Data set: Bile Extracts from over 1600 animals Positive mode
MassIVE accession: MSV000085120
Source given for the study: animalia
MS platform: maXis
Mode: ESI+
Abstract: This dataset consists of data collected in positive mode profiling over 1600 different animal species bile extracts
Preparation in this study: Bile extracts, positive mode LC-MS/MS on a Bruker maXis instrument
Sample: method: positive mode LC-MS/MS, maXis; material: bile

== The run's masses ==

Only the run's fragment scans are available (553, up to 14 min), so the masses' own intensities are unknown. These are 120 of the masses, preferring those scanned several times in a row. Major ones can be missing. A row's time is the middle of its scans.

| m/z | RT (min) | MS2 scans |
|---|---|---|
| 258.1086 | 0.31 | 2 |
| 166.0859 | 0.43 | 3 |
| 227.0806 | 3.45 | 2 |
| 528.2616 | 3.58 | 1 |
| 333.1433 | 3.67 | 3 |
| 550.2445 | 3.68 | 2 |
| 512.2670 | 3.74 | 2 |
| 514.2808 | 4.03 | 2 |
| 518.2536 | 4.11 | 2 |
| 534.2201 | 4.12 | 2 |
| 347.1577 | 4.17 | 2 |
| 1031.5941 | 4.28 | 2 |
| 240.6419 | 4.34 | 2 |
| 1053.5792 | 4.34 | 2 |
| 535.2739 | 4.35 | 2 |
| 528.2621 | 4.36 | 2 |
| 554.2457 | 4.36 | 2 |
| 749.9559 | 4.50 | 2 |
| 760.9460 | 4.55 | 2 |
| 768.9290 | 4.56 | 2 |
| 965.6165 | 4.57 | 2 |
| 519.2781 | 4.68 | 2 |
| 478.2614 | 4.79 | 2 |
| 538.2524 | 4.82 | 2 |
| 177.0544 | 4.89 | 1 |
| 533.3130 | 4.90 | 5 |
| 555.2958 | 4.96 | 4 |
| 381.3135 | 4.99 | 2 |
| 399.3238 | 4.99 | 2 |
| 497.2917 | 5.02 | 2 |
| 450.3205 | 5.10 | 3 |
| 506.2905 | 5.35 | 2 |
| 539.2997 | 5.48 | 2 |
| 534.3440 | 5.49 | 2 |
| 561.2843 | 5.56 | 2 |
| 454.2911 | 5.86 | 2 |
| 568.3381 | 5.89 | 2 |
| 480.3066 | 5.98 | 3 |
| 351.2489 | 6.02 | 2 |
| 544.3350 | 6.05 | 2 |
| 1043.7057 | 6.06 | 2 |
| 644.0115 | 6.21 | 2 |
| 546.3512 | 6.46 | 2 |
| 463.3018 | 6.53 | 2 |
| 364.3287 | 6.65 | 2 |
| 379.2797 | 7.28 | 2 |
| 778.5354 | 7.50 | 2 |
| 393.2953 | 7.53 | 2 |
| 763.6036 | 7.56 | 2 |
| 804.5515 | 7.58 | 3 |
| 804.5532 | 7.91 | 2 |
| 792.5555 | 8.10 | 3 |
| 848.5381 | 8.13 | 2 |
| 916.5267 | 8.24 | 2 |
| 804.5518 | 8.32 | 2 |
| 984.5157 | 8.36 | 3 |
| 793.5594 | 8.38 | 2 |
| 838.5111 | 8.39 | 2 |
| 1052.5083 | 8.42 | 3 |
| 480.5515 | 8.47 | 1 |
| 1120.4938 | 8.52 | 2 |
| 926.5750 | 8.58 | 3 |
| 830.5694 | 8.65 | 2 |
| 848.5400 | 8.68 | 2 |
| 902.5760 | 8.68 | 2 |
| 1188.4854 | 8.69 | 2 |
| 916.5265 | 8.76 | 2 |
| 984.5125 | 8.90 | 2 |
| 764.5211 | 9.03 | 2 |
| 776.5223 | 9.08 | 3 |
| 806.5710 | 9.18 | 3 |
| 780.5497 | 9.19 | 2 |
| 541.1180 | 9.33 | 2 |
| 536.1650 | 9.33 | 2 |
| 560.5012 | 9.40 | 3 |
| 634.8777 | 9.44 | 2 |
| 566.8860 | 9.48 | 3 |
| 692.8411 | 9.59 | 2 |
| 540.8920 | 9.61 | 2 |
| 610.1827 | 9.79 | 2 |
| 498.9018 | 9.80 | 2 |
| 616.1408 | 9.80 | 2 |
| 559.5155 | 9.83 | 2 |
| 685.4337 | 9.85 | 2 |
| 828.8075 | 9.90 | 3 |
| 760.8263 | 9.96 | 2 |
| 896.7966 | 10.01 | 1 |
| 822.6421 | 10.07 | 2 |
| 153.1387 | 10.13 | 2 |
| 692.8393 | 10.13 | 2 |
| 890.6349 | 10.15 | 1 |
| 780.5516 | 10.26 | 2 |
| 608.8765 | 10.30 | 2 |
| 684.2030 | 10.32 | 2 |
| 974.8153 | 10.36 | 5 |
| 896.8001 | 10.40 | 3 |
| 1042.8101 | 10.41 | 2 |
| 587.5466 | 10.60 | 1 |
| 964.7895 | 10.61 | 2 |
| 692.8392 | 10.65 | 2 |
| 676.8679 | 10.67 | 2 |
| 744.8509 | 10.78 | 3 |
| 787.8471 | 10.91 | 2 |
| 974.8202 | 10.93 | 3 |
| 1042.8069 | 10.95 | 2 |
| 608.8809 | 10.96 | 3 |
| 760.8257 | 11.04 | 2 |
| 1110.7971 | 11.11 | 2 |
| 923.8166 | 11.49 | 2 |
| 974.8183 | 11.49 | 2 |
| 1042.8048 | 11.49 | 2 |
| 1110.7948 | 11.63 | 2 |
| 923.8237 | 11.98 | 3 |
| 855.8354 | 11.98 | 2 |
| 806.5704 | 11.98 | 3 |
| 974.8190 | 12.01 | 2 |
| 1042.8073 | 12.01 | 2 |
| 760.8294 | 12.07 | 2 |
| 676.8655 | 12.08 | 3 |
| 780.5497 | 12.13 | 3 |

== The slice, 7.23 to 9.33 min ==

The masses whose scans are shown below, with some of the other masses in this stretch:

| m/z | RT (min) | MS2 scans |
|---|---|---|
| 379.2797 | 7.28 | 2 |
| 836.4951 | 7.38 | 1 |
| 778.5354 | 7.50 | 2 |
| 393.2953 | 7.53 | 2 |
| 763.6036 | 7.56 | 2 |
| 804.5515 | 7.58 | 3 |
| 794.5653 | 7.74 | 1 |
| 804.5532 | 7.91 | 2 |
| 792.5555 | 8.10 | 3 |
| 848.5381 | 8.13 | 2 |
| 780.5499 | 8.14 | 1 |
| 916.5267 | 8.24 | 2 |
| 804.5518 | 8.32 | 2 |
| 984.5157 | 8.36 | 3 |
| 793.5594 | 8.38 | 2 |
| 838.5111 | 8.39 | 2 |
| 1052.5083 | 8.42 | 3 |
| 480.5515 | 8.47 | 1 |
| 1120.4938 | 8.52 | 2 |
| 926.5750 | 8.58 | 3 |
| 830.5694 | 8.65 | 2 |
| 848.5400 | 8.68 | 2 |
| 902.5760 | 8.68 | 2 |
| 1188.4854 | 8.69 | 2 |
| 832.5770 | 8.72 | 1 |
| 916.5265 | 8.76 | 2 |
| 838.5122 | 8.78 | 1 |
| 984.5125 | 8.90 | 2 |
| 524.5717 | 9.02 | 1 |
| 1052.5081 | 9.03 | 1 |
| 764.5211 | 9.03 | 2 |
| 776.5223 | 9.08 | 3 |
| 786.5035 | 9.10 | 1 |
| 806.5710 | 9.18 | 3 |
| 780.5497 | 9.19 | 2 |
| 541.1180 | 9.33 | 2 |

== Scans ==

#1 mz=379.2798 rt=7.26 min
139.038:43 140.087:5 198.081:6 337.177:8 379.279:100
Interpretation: Ion formula C21H40NaO4+; adduct and structure open. This ion alone may not settle the call.

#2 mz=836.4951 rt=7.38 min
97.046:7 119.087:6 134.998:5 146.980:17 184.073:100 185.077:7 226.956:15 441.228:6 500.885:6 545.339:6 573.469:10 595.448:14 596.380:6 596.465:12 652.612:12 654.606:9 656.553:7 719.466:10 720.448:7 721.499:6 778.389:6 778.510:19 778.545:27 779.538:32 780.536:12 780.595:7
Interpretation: Best ion formula, uncertain: C36H81NNaO14P2+. This ion alone may not settle the call.
Peak formulas, by exact mass: 596.380 C27H61NNaO7P2+; 119.087 C9H11+

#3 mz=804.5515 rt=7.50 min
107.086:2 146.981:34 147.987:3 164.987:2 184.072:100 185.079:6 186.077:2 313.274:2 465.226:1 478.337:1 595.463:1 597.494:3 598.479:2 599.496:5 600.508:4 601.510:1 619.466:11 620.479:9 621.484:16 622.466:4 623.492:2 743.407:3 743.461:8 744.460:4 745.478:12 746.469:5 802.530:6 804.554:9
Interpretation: Probably PC 38:7, C46H78NO8P, as [M+H]+.
Peak formulas, by exact mass: 804.554 C46H79NO8P+ precursor; 746.469 C42H69NO8P+ (C4H10 lost); 745.478 C43H70O8P+ (C3H9N lost); 185.079 C9H13O4+; 184.072 C5H15NO4P+

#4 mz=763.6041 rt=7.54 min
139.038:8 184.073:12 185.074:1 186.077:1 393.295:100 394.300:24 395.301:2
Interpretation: Ion formula C44H84NaO8+; adduct and structure open. Class: Fatty Acyls.
Peak formulas, by exact mass: 393.295 C22H42NaO4+

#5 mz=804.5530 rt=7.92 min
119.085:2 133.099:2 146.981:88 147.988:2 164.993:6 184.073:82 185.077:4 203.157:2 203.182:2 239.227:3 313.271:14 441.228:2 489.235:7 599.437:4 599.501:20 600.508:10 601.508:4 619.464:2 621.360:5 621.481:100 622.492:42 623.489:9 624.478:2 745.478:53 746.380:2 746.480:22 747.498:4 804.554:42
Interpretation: Tentatively the lipid PC 36:4 (C44H80NO8P, [M+Na]+).
Peak formulas, by exact mass: 804.554 C44H80NNaO8P+ precursor; 747.498 C41H73NaO8P+ (C3H7N lost); 745.478 C41H71NaO8P+ (C3H9N lost); 489.235 C25H39NaO6P+; 313.271 C19H37O3+; 146.981 C2H5NaO4P+

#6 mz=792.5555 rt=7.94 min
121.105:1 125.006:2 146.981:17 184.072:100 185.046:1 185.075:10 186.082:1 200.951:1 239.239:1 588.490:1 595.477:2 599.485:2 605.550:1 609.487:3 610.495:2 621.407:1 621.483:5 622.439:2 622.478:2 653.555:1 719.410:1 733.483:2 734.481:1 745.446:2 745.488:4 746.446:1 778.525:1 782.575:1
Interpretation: Best ion formula, uncertain: C45H79NO8P+.
Peak formulas, by exact mass: 184.072 C5H15NO4P+

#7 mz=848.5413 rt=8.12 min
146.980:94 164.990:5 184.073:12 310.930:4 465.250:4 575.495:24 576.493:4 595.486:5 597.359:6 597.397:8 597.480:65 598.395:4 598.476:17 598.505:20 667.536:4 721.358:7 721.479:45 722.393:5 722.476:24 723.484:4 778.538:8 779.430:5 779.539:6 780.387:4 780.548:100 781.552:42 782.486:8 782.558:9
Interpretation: Best ion formula, uncertain: C45H80NNaO10P+. This ion alone may not settle the call.
Peak formulas, by exact mass: 722.393 C36H62NNaO10P+ (C9H18 lost); 146.980 C2H5NaO4P+

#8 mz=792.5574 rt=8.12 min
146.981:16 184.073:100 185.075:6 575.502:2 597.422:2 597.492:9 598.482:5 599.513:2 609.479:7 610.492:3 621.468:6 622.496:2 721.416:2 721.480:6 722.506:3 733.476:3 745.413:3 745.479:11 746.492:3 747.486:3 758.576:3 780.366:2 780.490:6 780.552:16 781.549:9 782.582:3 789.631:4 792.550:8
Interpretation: Best ion formula, uncertain: C45H79NO8P+.
Peak formulas, by exact mass: 792.550 C45H79NO8P+ precursor; 721.480 C41H70O8P+ (C4H9N lost); 597.492 C39H65O4+ (C6H14NO4P lost); 184.073 C5H15NO4P+

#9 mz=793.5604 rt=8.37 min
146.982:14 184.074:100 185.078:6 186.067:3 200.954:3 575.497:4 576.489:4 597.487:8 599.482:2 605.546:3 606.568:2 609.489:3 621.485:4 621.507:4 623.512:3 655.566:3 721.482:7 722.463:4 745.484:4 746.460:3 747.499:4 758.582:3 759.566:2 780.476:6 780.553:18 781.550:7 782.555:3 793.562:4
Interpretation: Tentatively the lipid PE 40:6 (C45H78NO8P, [M+H]+). The selected precursor is its M+1 isotope peak.

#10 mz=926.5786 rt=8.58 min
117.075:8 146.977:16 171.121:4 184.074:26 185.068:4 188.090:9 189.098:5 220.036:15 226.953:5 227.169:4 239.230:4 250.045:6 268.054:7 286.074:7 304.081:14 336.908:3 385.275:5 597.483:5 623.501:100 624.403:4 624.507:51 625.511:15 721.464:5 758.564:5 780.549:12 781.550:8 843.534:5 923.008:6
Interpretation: Best ion formula, uncertain: C49H85NO13P+. A better scan would help confirm this.
Peak formulas, by exact mass: 843.534 C45H80O12P+ (C4H5NO lost); 286.074 C8H16NO10+; 250.045 C8H13NO6P+; 220.036 C7H11NO5P+; 188.090 C8H14NO4+

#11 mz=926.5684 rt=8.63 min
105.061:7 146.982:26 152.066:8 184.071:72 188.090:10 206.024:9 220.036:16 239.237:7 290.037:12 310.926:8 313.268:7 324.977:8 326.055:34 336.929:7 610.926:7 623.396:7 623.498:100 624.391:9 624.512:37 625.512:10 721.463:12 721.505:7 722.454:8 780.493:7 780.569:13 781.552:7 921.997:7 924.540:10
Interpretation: Likely formula C49H84NO13P ([M+H]+, ion C49H85NO13P+). A better scan would help confirm this.
Peak formulas, by exact mass: 721.463 C37H70O11P+; 624.512 C37H71NO4P+; 326.055 C17H13NO4P+; 239.237 C16H31O+; 220.036 C7H11NO5P+; 188.090 C8H14NO4+; 184.071 C5H15NO4P+
Chance of each structure for C49H84NO13P [M+H]+: CCC=CCC=CCC=CCC=CCC=CCC=CCCC(=O)OC(COC(=O)CCCCCCCCCCCCCCC)COP(=O)(O)OCCNCC1(O)OCC(O)C(O)C1O 40%; none of these 60%

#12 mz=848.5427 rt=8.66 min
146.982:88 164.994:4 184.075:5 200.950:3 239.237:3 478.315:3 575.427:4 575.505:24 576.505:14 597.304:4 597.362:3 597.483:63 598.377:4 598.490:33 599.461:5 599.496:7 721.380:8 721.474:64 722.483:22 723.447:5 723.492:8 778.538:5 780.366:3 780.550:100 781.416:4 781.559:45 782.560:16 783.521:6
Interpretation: Best ion formula, uncertain: C45H80NNaO10P+. This ion alone may not settle the call.
Peak formulas, by exact mass: 184.075 C12H10NO+; 146.982 C2H5NaO4P+

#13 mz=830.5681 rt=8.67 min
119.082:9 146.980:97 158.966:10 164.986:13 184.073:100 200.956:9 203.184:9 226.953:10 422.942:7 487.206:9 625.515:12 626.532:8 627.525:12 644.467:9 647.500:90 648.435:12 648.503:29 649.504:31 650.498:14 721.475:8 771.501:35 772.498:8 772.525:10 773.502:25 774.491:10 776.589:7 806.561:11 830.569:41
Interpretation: Best ion formula, uncertain: C46H82NNaO8P+.
Peak formulas, by exact mass: 830.569 C46H82NNaO8P+ precursor; 773.502 C43H75NaO8P+ (C3H7N lost); 146.980 C2H5NaO4P+

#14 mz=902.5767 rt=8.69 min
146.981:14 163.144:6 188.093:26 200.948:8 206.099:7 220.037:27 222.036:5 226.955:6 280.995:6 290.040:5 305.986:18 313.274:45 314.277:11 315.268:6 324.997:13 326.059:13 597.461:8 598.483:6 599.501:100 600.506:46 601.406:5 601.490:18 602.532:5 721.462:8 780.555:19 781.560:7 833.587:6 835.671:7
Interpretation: Best ion formula, uncertain: C47H85NO13P+.
Peak formulas, by exact mass: 315.268 C22H35O+; 313.274 C19H37O3+; 188.093 C8H14NO4+

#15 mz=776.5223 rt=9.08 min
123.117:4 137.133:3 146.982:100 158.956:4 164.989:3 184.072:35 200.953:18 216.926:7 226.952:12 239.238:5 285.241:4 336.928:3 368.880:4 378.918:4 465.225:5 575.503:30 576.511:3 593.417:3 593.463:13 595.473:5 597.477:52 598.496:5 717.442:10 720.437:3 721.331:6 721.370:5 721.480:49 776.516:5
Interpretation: Best ion formula, uncertain: C44H75NO8P+. Class: Glycerophospholipids.
Peak formulas, by exact mass: 776.516 C44H75NO8P+ precursor; 721.480 C41H70O8P+ (C3H5N lost); 717.442 C41H66O8P+ (C3H9N lost); 575.503 C37H67O4+; 285.241 C17H33O3+; 239.238 C16H31O+; 184.072 C5H15NO4P+

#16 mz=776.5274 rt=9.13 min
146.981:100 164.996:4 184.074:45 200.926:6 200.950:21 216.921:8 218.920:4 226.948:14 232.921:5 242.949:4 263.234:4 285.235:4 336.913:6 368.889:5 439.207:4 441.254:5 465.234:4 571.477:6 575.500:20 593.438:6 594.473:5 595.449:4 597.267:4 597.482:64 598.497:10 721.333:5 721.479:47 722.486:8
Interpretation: Best ion formula, uncertain: C44H75NO8P+.

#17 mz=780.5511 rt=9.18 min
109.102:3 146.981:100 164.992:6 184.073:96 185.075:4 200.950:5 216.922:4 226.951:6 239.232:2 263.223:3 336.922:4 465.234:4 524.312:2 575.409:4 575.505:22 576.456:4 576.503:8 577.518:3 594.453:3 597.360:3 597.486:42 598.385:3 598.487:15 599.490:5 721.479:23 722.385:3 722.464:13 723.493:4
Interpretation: Best ion formula, uncertain: C42H80NNaO8P+. Class: Glycerophospholipids.
Peak formulas, by exact mass: 722.464 C38H70NNaO8P+ (C4H10 lost); 721.479 C39H71NaO8P+ (C3H9N lost); 465.234 C23H39NaO6P+; 164.992 C2H7NaO5P+; 146.981 C2H5NaO4P+

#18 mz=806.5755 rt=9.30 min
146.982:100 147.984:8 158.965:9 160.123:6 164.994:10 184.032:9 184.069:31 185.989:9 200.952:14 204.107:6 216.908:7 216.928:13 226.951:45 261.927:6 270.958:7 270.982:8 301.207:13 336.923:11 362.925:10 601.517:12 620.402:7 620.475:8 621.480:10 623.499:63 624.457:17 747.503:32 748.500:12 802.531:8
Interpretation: Best ion formula, uncertain: C46H81NO8P+.

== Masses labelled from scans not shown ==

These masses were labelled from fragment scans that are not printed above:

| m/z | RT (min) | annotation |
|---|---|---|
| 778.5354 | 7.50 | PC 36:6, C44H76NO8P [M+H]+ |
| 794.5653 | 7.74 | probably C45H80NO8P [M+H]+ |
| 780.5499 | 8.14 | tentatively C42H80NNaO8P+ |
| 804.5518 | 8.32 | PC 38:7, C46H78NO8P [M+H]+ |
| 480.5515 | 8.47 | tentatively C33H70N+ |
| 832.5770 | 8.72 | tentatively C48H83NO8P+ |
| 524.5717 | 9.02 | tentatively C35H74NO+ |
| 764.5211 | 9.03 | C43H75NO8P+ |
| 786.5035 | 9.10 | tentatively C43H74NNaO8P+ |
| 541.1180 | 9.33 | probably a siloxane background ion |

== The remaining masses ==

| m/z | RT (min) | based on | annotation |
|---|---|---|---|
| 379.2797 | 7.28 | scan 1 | probably C21H40NaO4+ |
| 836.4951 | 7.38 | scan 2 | tentatively C36H81NNaO14P2+ |
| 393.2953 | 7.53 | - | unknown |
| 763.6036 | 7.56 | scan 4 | C44H84NaO8+ |
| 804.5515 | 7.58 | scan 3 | likely PC 38:7, C46H78NO8P [M+H]+ |
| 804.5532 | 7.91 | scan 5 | tentatively PC 36:4, C44H80NO8P [M+Na]+ |
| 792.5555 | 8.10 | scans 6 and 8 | tentatively C45H79NO8P+ |
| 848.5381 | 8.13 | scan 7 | tentatively C45H80NNaO10P+ |
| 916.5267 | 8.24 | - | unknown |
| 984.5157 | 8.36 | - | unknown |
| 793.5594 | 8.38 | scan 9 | perhaps an isotope peak of C45H79NO8P+ |
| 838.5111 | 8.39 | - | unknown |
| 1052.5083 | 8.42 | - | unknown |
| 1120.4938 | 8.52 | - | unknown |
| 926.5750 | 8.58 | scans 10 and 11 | probably C49H84NO13P [M+H]+ |
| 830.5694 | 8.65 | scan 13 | tentatively C46H82NNaO8P+ |
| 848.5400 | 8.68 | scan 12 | tentatively C45H80NNaO10P+ |
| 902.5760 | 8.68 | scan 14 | tentatively C47H85NO13P+ |
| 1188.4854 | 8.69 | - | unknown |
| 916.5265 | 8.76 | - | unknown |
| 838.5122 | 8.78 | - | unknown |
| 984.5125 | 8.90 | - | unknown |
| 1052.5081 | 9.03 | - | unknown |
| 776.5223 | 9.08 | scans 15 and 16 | tentatively C44H75NO8P+ |
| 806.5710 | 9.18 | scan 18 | tentatively C46H81NO8P+ |
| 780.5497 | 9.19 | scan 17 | tentatively C42H80NNaO8P+ |